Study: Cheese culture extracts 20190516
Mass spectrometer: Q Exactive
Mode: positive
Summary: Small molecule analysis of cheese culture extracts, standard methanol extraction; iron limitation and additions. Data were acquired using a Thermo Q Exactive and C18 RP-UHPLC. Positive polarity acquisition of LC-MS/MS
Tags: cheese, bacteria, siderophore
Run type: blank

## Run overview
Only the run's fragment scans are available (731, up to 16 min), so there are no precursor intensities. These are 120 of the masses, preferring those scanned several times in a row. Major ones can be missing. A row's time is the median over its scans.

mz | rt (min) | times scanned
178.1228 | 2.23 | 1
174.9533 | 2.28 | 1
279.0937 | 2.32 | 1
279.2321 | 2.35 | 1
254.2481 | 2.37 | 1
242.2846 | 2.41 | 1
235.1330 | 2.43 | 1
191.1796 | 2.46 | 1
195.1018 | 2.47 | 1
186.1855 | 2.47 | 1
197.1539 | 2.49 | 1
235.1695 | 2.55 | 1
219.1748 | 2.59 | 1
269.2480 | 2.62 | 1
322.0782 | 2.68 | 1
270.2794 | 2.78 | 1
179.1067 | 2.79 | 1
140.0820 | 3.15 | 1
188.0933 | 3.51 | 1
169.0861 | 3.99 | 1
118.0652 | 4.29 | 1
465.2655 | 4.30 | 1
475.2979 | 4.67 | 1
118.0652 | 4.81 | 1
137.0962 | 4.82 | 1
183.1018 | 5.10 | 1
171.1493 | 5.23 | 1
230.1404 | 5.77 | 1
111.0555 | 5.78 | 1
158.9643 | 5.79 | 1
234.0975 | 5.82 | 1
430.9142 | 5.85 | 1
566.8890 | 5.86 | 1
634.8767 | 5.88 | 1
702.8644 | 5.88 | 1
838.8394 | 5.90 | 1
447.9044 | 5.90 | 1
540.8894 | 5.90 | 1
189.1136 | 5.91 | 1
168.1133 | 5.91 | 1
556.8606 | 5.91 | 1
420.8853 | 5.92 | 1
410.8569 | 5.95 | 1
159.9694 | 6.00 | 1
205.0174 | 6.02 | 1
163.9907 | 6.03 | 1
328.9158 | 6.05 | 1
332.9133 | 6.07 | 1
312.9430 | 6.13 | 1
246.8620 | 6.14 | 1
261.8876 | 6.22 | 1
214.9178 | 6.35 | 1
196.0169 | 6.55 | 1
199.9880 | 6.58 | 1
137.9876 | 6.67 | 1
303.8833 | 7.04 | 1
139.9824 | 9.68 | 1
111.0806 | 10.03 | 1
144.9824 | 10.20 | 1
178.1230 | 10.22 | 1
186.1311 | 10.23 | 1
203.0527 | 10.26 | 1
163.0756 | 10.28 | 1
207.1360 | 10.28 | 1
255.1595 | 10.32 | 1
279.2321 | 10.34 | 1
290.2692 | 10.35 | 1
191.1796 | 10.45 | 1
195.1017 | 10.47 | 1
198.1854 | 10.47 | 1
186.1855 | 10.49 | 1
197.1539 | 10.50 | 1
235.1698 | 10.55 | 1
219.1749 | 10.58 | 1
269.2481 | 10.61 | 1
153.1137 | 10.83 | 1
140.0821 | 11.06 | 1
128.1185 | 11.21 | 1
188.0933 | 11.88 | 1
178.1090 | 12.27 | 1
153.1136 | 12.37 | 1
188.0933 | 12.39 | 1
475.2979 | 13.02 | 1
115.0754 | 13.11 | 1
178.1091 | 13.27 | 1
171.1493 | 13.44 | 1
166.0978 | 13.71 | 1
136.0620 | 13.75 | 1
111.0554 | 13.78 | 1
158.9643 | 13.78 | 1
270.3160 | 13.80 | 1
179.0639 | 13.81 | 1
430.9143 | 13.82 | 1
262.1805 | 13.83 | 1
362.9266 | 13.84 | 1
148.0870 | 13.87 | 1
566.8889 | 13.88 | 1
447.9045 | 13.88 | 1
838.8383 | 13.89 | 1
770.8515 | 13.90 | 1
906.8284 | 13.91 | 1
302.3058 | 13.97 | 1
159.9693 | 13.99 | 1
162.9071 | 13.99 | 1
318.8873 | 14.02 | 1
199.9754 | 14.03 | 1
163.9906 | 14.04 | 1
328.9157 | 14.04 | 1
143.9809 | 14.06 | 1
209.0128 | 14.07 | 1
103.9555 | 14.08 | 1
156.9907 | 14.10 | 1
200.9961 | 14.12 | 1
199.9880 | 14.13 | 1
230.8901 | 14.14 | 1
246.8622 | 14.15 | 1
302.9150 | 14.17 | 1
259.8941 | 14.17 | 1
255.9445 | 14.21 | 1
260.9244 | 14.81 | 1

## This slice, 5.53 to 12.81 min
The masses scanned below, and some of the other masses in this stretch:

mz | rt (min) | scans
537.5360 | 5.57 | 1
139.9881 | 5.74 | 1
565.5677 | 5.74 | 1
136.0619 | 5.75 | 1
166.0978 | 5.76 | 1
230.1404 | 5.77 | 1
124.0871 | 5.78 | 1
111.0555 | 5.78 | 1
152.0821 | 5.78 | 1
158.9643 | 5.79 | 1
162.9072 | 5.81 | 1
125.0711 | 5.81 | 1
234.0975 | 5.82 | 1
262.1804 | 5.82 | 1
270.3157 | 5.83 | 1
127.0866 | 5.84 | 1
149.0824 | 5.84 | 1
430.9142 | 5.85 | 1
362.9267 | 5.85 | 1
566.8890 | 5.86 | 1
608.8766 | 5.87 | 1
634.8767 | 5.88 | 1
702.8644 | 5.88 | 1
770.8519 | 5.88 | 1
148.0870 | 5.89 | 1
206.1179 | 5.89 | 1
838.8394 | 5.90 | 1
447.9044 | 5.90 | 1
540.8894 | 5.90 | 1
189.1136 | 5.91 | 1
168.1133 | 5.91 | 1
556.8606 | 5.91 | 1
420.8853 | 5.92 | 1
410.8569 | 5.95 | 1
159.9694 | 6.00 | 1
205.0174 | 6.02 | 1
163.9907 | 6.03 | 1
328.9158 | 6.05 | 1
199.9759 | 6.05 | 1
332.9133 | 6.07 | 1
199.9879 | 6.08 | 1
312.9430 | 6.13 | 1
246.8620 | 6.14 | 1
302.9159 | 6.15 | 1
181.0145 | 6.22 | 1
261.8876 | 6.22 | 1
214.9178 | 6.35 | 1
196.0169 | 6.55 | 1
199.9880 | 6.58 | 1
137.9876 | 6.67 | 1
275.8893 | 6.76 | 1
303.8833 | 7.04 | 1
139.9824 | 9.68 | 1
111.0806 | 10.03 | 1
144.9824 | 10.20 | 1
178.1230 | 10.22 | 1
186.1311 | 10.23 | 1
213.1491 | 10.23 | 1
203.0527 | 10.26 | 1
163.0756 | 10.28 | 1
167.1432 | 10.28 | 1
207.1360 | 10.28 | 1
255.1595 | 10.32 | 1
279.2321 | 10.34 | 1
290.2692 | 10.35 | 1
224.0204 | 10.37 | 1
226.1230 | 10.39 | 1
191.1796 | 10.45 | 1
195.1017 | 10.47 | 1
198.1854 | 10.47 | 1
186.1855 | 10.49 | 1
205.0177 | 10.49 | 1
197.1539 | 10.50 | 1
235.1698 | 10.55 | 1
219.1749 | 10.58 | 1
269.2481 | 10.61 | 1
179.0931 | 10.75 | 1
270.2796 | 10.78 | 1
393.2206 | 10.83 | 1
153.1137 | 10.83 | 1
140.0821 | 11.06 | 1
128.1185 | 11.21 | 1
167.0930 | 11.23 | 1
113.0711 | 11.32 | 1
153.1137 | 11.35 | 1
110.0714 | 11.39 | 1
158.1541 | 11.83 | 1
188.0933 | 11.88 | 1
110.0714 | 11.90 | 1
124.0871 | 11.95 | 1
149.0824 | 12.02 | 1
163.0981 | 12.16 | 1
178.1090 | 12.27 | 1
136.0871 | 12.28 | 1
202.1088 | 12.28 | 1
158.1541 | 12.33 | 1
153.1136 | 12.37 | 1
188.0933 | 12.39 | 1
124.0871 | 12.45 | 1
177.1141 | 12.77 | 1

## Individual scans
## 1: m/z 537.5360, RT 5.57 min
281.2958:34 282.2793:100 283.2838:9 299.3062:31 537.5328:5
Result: [M+H]+ of C34H68N2O2; a weak lead is N-[2-(hexadecanoylamino)ethyl]hexadecanamide, CCCCCCCCCCCCCCCC(=O)NCCNC(=O)CCCCCCCCCCCCCCC or something close to it. Estimated probability 0.51. Likely class: Fatty Acyls.
Candidates for C34H68N2O2 [M+H]+, with the chance of each: N-[2-(hexadecanoylamino)ethyl]hexadecanamide, CCCCCCCCCCCCCCCC(=O)NCCNC(=O)CCCCCCCCCCCCCCC (0.40); something else (0.60)
Peak formulas, by exact mass: 537.5328 = C34H69N2O2+ precursor; 299.3062 = C18H39N2O+; 282.2793 = C18H36NO+; 281.2958 = C18H37N2+

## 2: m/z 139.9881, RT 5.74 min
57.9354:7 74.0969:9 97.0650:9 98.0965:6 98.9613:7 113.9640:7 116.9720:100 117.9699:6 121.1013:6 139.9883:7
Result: Likely nickel adduct ion: NiC4H6N2+. Estimated probability 0.60.

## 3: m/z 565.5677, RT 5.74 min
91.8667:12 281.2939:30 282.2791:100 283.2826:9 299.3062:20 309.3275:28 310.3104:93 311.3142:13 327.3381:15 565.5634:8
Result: [M+H]+ of C36H72N2O2; a weak lead is N-[2-(hexadecanoylamino)ethyl]octadecanamide, CCCCCCCCCCCCCCCCCC(=O)NCCNC(=O)CCCCCCCCCCCCCCC or something close to it. Estimated probability 0.52. Likely class: Fatty Acyls.
Candidates for C36H72N2O2 [M+H]+, with the chance of each: N-[2-(hexadecanoylamino)ethyl]octadecanamide, CCCCCCCCCCCCCCCCCC(=O)NCCNC(=O)CCCCCCCCCCCCCCC (0.43); something else (0.57)
Peak formulas, by exact mass: 565.5634 = C36H73N2O2+ precursor; 327.3381 = C20H43N2O+; 310.3104 = C20H40NO+; 309.3275 = C20H41N2+; 299.3062 = C18H39N2O+; 282.2791 = C18H36NO+

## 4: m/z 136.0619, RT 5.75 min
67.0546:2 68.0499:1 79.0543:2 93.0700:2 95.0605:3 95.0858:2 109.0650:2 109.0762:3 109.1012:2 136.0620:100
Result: Tentative composition C5H6N5+.

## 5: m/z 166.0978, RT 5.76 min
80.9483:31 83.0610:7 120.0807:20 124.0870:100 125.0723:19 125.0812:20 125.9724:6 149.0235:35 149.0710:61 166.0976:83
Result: C8H12N3O+; most likely C8H11N3O as [M+H]+. No structure assigned. Estimated probability 0.89.
Candidates for C8H11N3O [M+H]+, with the chance of each: N-(2,4-diaminophenyl)acetamide, CC(=O)Nc1ccc(N)cc1N (0.09); CC(=O)Nc1ccc(C)c(N)n1 (in silico) (0.04); CC(=O)Nc1nc(N)ccc1C (in silico) (0.03); something else (0.84)
Peak formulas, by exact mass: 166.0976 = C8H12N3O+ precursor; 149.0710 = C8H9N2O+; 124.0870 = C6H10N3+; 83.0610 = C4H7N2+

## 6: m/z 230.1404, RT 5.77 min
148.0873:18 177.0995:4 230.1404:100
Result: Ion formula C12H16N5+; adduct and structure open. This ion alone may not settle the call. Estimated probability 0.92.
Peak formulas, by exact mass: 230.1404 = C12H16N5+ precursor; 148.0873 = C8H10N3+

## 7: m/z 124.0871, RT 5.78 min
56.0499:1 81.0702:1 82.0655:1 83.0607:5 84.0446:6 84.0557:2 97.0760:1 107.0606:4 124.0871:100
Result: Ion formula C6H10N3+; adduct and structure open. Estimated probability 1.00. Likely class: Diazines.
Peak formulas, by exact mass: 124.0871 = C6H10N3+ precursor; 107.0606 = C6H7N2+; 97.0760 = C5H9N2+; 84.0557 = C3H6N3+; 83.0607 = C4H7N2+; 82.0655 = C5H8N+; 56.0499 = C3H6N+

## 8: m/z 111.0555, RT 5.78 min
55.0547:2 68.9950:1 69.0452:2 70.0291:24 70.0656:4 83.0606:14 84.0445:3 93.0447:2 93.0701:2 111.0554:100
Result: Ion formula C5H7N2O+; adduct and structure open. Estimated probability 1.00.
Peak formulas, by exact mass: 111.0554 = C5H7N2O+ precursor; 93.0447 = C5H5N2+; 84.0445 = C4H6NO+; 83.0606 = C4H7N2+; 70.0291 = C3H4NO+; 69.0452 = C3H5N2+; 55.0547 = C4H7+

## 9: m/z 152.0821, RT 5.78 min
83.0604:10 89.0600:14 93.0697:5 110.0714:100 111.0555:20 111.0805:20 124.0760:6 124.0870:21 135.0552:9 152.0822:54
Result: Ion formula C7H10N3O+; adduct and structure open. Estimated probability 1.00.
Peak formulas, by exact mass: 152.0822 = C7H10N3O+ precursor; 135.0552 = C7H7N2O+; 124.0870 = C6H10N3+; 111.0555 = C5H7N2O+; 110.0714 = C5H8N3+; 83.0604 = C4H7N2+

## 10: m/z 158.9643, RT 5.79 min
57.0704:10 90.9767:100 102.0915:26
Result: Reads as salt cluster ion. Estimated probability 0.80.

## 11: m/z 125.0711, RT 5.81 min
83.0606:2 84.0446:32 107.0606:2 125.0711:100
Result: Ion formula C6H9N2O+; adduct and structure open. Estimated probability 1.00.
Peak formulas, by exact mass: 125.0711 = C6H9N2O+ precursor; 107.0606 = C6H7N2+; 84.0446 = C4H6NO+; 83.0606 = C4H7N2+

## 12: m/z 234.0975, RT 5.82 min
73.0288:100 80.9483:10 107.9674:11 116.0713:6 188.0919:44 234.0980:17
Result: C9H16NO6+; most likely C9H15NO6 as [M+H]+. No structure assigned. Estimated probability 0.79.
Candidates for C9H15NO6 [M+H]+, with the chance of each: COC(=O)C(O)CC(CC1OCCO1)=NO (0.10); 3-[bis(2-carboxyethyl)amino]propanoic acid, O=C(O)CCN(CCC(=O)O)CCC(=O)O (0.04); something else (0.86)
Peak formulas, by exact mass: 234.0980 = C9H16NO6+ precursor; 188.0919 = C8H14NO4+; 116.0713 = C5H10NO2+; 73.0288 = C3H5O2+

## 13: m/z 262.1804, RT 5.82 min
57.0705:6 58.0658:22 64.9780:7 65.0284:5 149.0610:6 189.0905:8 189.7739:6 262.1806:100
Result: Tentative composition C16H24NO2+. Estimated probability 0.64.
Candidates for C16H23NO2 [M+H]+, with the chance of each: (2,2,6,6-tetramethylpiperidin-4-yl) benzoate, CC1(C)CC(OC(=O)c2ccccc2)CC(C)(C)N1 (0.14); something else (0.86)
Peak formulas, by exact mass: 262.1806 = C16H24NO2+ precursor; 189.0905 = C12H13O2+; 58.0658 = C3H8N+; 57.0705 = C4H9+

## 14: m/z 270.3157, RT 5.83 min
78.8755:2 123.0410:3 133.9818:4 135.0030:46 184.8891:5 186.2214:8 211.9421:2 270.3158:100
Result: Ion formula C18H40N+; adduct and structure open.

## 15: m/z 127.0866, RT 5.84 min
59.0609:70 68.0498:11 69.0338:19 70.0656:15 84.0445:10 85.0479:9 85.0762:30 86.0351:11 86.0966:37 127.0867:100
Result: C6H11N2O+; most likely C6H10N2O as [M+H]+. No structure assigned. Estimated probability 0.89.
Candidates for C6H10N2O [M+H]+, with the chance of each: 2,4-dimethyl-4,5-dihydro-1H-pyrimidin-6-one, CC1=NC(C)CC(=O)N1 (0.26); 2-methyl-1,4,5,6-tetrahydro-1,3-diazepin-7-one, CC1=NCCCC(=O)N1 (0.06); something else (0.68)
Peak formulas, by exact mass: 127.0867 = C6H11N2O+ precursor; 85.0762 = C4H9N2+; 84.0445 = C4H6NO+; 70.0656 = C4H8N+; 69.0338 = C4H5O+; 68.0498 = C4H6N+; 59.0609 = C2H7N2+

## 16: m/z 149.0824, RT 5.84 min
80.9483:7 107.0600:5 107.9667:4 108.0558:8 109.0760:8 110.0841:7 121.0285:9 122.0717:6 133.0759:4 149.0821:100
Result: Ion formula C7H9N4+; adduct and structure open.

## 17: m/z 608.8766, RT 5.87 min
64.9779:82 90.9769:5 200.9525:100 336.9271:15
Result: Reads as inorganic or metal-containing ion. Estimated probability 0.80.

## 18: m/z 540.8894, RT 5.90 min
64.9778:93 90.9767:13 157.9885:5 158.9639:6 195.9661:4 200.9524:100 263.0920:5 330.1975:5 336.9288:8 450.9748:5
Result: Reads as inorganic or metal-containing ion. Estimated probability 0.80.

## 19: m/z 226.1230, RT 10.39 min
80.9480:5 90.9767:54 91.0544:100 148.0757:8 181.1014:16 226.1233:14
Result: Ion formula C15H16NO+; adduct and structure open. Estimated probability 1.00.
Peak formulas, by exact mass: 226.1233 = C15H16NO+ precursor; 181.1014 = C14H13+; 148.0757 = C9H10NO+; 91.0544 = C7H7+

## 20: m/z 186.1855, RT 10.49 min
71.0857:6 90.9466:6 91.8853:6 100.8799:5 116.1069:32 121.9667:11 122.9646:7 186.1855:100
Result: C11H24NO+; most likely C11H23NO as [M+H]+. No structure assigned. Estimated probability 0.95.
Candidates for C11H23NO [M+H]+, with the chance of each: CCC(C)CNC(=O)C(C)C(C)C (in silico) (0.10); N-[(2S)-2-methylbutyl]hexanamide, CCCCCC(=O)NCC(C)CC (0.06); 3-methyl-N-(2-methylbutyl)pentanamide, CCC(C)CNC(=O)CC(C)CC (0.06); N-pentylhexanamide, CCCCCNC(=O)CCCCC (0.04); something else (0.74)
Peak formulas, by exact mass: 186.1855 = C11H24NO+ precursor; 116.1069 = C6H14NO+; 71.0857 = C5H11+

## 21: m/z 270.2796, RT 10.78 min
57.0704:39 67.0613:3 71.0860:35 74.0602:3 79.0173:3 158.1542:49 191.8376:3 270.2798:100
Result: C17H36NO+; most likely C17H35NO as [M+H]+. No structure assigned. Estimated probability 0.97.
Candidates for C17H35NO [M+H]+, with the chance of each: N,N-bis(2-ethylhexyl)formamide, CCCCC(CC)CN(C=O)CC(CC)CCCC (0.15); N,N-dioctylformamide, CCCCCCCCN(C=O)CCCCCCCC (0.06); N-octylnonanamide, CCCCCCCCNC(=O)CCCCCCCC (0.04); something else (0.75)
Peak formulas, by exact mass: 270.2798 = C17H36NO+ precursor; 158.1542 = C9H20NO+; 74.0602 = C3H8NO+; 71.0860 = C5H11+; 57.0704 = C4H9+

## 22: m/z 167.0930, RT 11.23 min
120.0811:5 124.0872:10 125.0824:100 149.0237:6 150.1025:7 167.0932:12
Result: C7H11N4O+; most likely C7H10N4O as [M+H]+. No structure assigned. Estimated probability 0.94. Likely class: Organonitrogen compounds.
Candidates for C7H10N4O [M+H]+, with the chance of each: CC(=O)Nc1nc(C)nc(C)n1 (in silico) (0.06); CC(=O)Nc1nnc(C)c(C)n1 (in silico) (0.05); N-[6-(methylamino)pyrimidin-4-yl]acetamide, CNc1cc(NC(C)=O)ncn1 (0.04); something else (0.85)
Peak formulas, by exact mass: 167.0932 = C7H11N4O+ precursor; 125.0824 = C5H9N4+; 124.0872 = C6H10N3+

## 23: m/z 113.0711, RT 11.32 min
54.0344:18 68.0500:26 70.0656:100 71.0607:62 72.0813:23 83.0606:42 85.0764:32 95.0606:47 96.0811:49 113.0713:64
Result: Ion formula C5H9N2O+; adduct and structure open. Estimated probability 1.00.
Peak formulas, by exact mass: 113.0713 = C5H9N2O+ precursor; 95.0606 = C5H7N2+; 85.0764 = C4H9N2+; 83.0606 = C4H7N2+; 71.0607 = C3H7N2+; 70.0656 = C4H8N+; 68.0500 = C4H6N+; 54.0344 = C3H4N+

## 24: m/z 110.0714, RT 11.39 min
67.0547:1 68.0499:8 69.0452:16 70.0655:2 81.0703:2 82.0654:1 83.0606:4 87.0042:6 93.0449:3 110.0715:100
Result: Ion formula C5H8N3+; adduct and structure open. Estimated probability 1.00.
Peak formulas, by exact mass: 110.0715 = C5H8N3+ precursor; 93.0449 = C5H5N2+; 83.0606 = C4H7N2+; 70.0655 = C4H8N+; 69.0452 = C3H5N2+; 68.0499 = C4H6N+

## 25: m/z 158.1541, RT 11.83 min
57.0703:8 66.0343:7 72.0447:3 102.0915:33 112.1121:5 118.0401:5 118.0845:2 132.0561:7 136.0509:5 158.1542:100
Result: C9H20NO+; most likely C9H19NO as [M+H]+. No structure assigned. Estimated probability 0.93.
Candidates for C9H19NO [M+H]+, with the chance of each: N,N-dibutylformamide, CCCCN(C=O)CCCC (0.49); N-tert-butyl-2,2-dimethylpropanamide, CC(C)(C)NC(=O)C(C)(C)C (0.07); something else (0.44)
Peak formulas, by exact mass: 158.1542 = C9H20NO+ precursor; 112.1121 = C7H14N+; 102.0915 = C5H12NO+; 72.0447 = C3H6NO+; 57.0703 = C4H9+

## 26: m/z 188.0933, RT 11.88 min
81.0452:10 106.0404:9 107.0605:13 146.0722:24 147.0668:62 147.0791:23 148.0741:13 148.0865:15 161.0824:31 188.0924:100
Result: Ion formula C9H10N5+; adduct and structure open. Estimated probability 0.97.
Peak formulas, by exact mass: 188.0924 = C9H10N5+ precursor; 161.0824 = C8H9N4+; 148.0865 = C8H10N3+; 148.0741 = C7H8N4+•; 147.0791 = C8H9N3+•; 147.0668 = C7H7N4+; 146.0722 = C8H8N3+; 107.0605 = C6H7N2+; 106.0404 = C5H4N3+; 81.0452 = C4H5N2+

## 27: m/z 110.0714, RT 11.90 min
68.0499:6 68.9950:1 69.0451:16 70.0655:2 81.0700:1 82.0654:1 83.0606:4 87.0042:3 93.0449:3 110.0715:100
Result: Ion formula C5H8N3+; adduct and structure open. Estimated probability 1.00.
Peak formulas, by exact mass: 110.0715 = C5H8N3+ precursor; 93.0449 = C5H5N2+; 83.0606 = C4H7N2+; 70.0655 = C4H8N+; 69.0451 = C3H5N2+; 68.0499 = C4H6N+

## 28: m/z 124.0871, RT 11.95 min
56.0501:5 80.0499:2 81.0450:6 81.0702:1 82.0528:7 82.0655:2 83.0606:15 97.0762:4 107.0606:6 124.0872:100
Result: Ion formula C6H10N3+; adduct and structure open. Estimated probability 1.00.
Peak formulas, by exact mass: 124.0872 = C6H10N3+ precursor; 107.0606 = C6H7N2+; 97.0762 = C5H9N2+; 83.0606 = C4H7N2+; 82.0655 = C5H8N+; 81.0450 = C4H5N2+; 80.0499 = C5H6N+; 56.0501 = C3H6N+

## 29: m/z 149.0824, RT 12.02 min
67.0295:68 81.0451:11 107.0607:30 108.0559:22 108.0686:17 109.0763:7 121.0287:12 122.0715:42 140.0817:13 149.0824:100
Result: Ion formula C7H9N4+; adduct and structure open. Estimated probability 1.00.
Peak formulas, by exact mass: 149.0824 = C7H9N4+ precursor; 122.0715 = C6H8N3+; 109.0763 = C6H9N2+; 108.0686 = C6H8N2+•; 108.0559 = C5H6N3+; 107.0607 = C6H7N2+; 81.0451 = C4H5N2+; 67.0295 = C3H3N2+

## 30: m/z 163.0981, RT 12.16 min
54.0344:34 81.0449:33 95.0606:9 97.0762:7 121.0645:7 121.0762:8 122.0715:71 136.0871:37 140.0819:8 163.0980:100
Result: Ion formula C8H11N4+; adduct and structure open. Estimated probability 1.00.
Peak formulas, by exact mass: 163.0980 = C8H11N4+ precursor; 136.0871 = C7H10N3+; 122.0715 = C6H8N3+; 121.0762 = C7H9N2+; 97.0762 = C5H9N2+; 95.0606 = C5H7N2+; 81.0449 = C4H5N2+; 54.0344 = C3H4N+

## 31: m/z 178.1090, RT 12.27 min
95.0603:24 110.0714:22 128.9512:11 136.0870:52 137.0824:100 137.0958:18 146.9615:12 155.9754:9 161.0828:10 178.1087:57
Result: Ion formula C8H12N5+; adduct and structure open. Estimated probability 1.00.
Peak formulas, by exact mass: 178.1087 = C8H12N5+ precursor; 161.0828 = C8H9N4+; 137.0958 = C7H11N3+•; 137.0824 = C6H9N4+; 136.0870 = C7H10N3+; 110.0714 = C5H8N3+; 95.0603 = C5H7N2+

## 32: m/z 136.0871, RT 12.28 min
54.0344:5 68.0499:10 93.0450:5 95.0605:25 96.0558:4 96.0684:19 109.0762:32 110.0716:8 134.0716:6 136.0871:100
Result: Ion formula C7H10N3+; adduct and structure open. Estimated probability 1.00.
Peak formulas, by exact mass: 136.0871 = C7H10N3+ precursor; 110.0716 = C5H8N3+; 109.0762 = C6H9N2+; 96.0558 = C4H6N3+; 95.0605 = C5H7N2+; 93.0450 = C5H5N2+; 68.0499 = C4H6N+; 54.0344 = C3H4N+

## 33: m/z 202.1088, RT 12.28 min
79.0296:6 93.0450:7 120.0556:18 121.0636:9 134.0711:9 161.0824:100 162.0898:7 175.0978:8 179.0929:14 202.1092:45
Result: Ion formula C10H12N5+; adduct and structure open. Estimated probability 0.99.
Peak formulas, by exact mass: 202.1092 = C10H12N5+ precursor; 175.0978 = C9H11N4+; 161.0824 = C8H9N4+; 134.0711 = C7H8N3+; 120.0556 = C6H6N3+; 93.0450 = C5H5N2+; 79.0296 = C4H3N2+

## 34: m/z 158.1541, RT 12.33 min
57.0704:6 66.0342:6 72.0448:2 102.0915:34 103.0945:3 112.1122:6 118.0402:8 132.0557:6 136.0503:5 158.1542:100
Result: C9H20NO+; most likely C9H19NO as [M+H]+. No structure assigned. Estimated probability 0.91.
Candidates for C9H19NO [M+H]+, with the chance of each: N,N-dibutylformamide, CCCCN(C=O)CCCC (0.38); N-tert-butyl-2,2-dimethylpropanamide, CC(C)(C)NC(=O)C(C)(C)C (0.08); something else (0.54)
Peak formulas, by exact mass: 158.1542 = C9H20NO+ precursor; 112.1122 = C7H14N+; 102.0915 = C5H12NO+; 72.0448 = C3H6NO+; 57.0704 = C4H9+

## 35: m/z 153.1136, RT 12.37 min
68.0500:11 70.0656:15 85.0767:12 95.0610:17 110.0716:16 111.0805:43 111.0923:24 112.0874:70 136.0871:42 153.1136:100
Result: Ion formula C7H13N4+; adduct and structure open. Estimated probability 1.00.
Peak formulas, by exact mass: 153.1136 = C7H13N4+ precursor; 136.0871 = C7H10N3+; 112.0874 = C5H10N3+; 111.0923 = C6H11N2+; 110.0716 = C5H8N3+; 95.0610 = C5H7N2+; 85.0767 = C4H9N2+; 70.0656 = C4H8N+; 68.0500 = C4H6N+

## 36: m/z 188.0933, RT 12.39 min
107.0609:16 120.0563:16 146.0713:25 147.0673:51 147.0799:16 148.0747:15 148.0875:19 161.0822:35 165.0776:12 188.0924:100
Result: Ion formula C9H10N5+; adduct and structure open. Estimated probability 0.99.
Peak formulas, by exact mass: 188.0924 = C9H10N5+ precursor; 161.0822 = C8H9N4+; 148.0875 = C8H10N3+; 148.0747 = C7H8N4+•; 147.0799 = C8H9N3+•; 147.0673 = C7H7N4+; 146.0713 = C8H8N3+; 120.0563 = C6H6N3+; 107.0609 = C6H7N2+

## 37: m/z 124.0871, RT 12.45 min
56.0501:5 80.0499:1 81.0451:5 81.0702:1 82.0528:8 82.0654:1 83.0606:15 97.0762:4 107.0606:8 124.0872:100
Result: Ion formula C6H10N3+; adduct and structure open. Estimated probability 1.00.
Peak formulas, by exact mass: 124.0872 = C6H10N3+ precursor; 107.0606 = C6H7N2+; 97.0762 = C5H9N2+; 83.0606 = C4H7N2+; 82.0654 = C5H8N+; 81.0451 = C4H5N2+; 80.0499 = C5H6N+; 56.0501 = C3H6N+

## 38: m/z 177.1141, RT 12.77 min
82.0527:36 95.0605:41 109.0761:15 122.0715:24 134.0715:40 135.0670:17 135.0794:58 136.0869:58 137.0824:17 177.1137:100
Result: Tentative composition C9H13N4+. Estimated probability 0.59.
Peak formulas, by exact mass: 177.1137 = C9H13N4+ precursor; 137.0824 = C6H9N4+; 136.0869 = C7H10N3+; 135.0794 = C7H9N3+•; 135.0670 = C6H7N4+; 134.0715 = C7H8N3+; 122.0715 = C6H8N3+; 109.0761 = C6H9N2+; 95.0605 = C5H7N2+

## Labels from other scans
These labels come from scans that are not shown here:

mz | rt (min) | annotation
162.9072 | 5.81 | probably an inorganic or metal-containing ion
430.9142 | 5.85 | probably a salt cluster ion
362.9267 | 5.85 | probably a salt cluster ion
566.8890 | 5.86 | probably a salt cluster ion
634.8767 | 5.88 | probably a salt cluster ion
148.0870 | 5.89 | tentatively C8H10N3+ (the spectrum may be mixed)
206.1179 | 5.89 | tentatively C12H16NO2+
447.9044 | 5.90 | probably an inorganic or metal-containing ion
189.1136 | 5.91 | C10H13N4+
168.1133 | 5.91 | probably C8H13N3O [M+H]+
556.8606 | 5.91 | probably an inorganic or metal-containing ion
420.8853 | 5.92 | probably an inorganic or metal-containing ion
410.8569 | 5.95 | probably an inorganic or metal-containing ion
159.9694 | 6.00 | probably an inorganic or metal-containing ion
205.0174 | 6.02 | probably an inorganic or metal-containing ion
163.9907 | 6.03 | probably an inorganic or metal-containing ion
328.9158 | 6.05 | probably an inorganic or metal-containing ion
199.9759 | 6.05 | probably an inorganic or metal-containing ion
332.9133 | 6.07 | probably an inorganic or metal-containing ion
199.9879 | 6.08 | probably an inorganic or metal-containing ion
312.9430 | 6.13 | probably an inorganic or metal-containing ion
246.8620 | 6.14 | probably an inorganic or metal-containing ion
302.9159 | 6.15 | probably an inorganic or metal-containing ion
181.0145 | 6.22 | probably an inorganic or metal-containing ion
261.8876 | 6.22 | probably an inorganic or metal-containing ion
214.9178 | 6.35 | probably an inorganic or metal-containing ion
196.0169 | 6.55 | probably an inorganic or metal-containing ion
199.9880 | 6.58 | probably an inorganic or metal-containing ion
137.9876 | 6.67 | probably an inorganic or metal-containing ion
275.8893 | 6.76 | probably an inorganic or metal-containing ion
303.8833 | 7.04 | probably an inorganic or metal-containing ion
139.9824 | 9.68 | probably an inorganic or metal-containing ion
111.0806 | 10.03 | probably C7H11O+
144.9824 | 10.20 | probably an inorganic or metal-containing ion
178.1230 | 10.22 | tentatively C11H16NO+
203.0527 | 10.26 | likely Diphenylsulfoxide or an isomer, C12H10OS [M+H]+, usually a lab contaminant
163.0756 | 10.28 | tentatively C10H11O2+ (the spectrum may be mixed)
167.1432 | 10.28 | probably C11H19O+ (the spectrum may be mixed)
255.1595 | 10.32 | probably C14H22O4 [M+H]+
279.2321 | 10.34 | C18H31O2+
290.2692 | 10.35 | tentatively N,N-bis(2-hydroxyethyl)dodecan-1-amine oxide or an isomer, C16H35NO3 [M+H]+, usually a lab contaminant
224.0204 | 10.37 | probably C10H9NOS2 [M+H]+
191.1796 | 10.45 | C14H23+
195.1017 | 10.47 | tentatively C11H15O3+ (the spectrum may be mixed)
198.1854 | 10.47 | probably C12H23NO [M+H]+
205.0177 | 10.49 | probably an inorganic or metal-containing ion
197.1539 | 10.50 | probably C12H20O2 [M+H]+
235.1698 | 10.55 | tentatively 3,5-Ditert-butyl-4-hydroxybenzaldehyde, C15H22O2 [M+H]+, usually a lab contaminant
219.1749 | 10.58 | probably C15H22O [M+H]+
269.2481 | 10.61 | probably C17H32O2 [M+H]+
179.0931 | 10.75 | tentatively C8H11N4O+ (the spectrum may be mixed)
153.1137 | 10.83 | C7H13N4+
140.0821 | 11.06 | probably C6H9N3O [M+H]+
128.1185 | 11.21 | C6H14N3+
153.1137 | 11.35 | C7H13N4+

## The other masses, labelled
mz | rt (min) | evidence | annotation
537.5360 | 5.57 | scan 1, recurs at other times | tentatively N-[2-(hexadecanoylamino)ethyl]hexadecanamide or an isomer, C34H68N2O2 [M+H]+, usually a lab contaminant (perhaps background, or a peak's tail)
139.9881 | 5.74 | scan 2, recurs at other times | probably a nickel adduct ion (perhaps background, or a peak's tail)
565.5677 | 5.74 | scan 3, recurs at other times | tentatively N-[2-(hexadecanoylamino)ethyl]octadecanamide or an isomer, C36H72N2O2 [M+H]+, usually a lab contaminant (perhaps background, or a peak's tail)
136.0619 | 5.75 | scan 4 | tentatively C5H6N5+
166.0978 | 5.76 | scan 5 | probably C8H11N3O [M+H]+
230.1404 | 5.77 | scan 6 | probably C12H16N5+
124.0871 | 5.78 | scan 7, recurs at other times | C6H10N3+ (perhaps background, or a peak's tail)
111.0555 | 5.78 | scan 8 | C5H7N2O+
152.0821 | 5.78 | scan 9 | C7H10N3O+
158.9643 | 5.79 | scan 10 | probably a salt cluster ion
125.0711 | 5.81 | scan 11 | C6H9N2O+
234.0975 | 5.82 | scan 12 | probably C9H15NO6 [M+H]+
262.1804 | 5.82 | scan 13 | tentatively C16H24NO2+
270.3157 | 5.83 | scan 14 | probably C18H40N+
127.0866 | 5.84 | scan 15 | probably C6H10N2O [M+H]+
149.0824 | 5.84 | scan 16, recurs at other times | probably C7H9N4+ (perhaps background, or a peak's tail)
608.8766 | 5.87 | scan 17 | probably an inorganic or metal-containing ion
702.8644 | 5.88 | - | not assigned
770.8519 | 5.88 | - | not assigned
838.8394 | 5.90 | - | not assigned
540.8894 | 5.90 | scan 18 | probably an inorganic or metal-containing ion
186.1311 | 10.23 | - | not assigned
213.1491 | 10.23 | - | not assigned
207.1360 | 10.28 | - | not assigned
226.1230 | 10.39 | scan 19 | C15H16NO+
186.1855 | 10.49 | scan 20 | probably C11H23NO [M+H]+
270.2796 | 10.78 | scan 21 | probably C17H35NO [M+H]+
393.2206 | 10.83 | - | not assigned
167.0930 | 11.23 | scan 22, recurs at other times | probably C7H10N4O [M+H]+ (perhaps background, or a peak's tail)
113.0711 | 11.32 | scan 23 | C5H9N2O+
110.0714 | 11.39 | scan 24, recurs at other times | C5H8N3+ (perhaps background, or a peak's tail)
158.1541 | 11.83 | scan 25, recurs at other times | probably C9H19NO [M+H]+ (perhaps background, or a peak's tail)
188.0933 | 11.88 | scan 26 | C9H10N5+
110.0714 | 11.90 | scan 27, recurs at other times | C5H8N3+ (perhaps background, or a peak's tail)
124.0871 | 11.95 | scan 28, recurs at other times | C6H10N3+ (perhaps background, or a peak's tail)
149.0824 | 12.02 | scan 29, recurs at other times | C7H9N4+ (perhaps background, or a peak's tail)
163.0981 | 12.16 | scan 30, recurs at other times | C8H11N4+ (perhaps background, or a peak's tail)
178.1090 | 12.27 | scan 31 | C8H12N5+
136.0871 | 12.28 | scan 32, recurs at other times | C7H10N3+ (perhaps background, or a peak's tail)
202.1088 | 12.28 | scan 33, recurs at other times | C10H12N5+ (perhaps background, or a peak's tail)
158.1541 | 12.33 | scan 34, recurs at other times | probably C9H19NO [M+H]+ (perhaps background, or a peak's tail)
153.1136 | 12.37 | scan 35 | C7H13N4+
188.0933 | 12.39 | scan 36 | C9H10N5+
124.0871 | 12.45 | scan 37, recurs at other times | C6H10N3+ (perhaps background, or a peak's tail)
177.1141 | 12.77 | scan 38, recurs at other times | tentatively C9H13N4+ (perhaps background, or a peak's tail)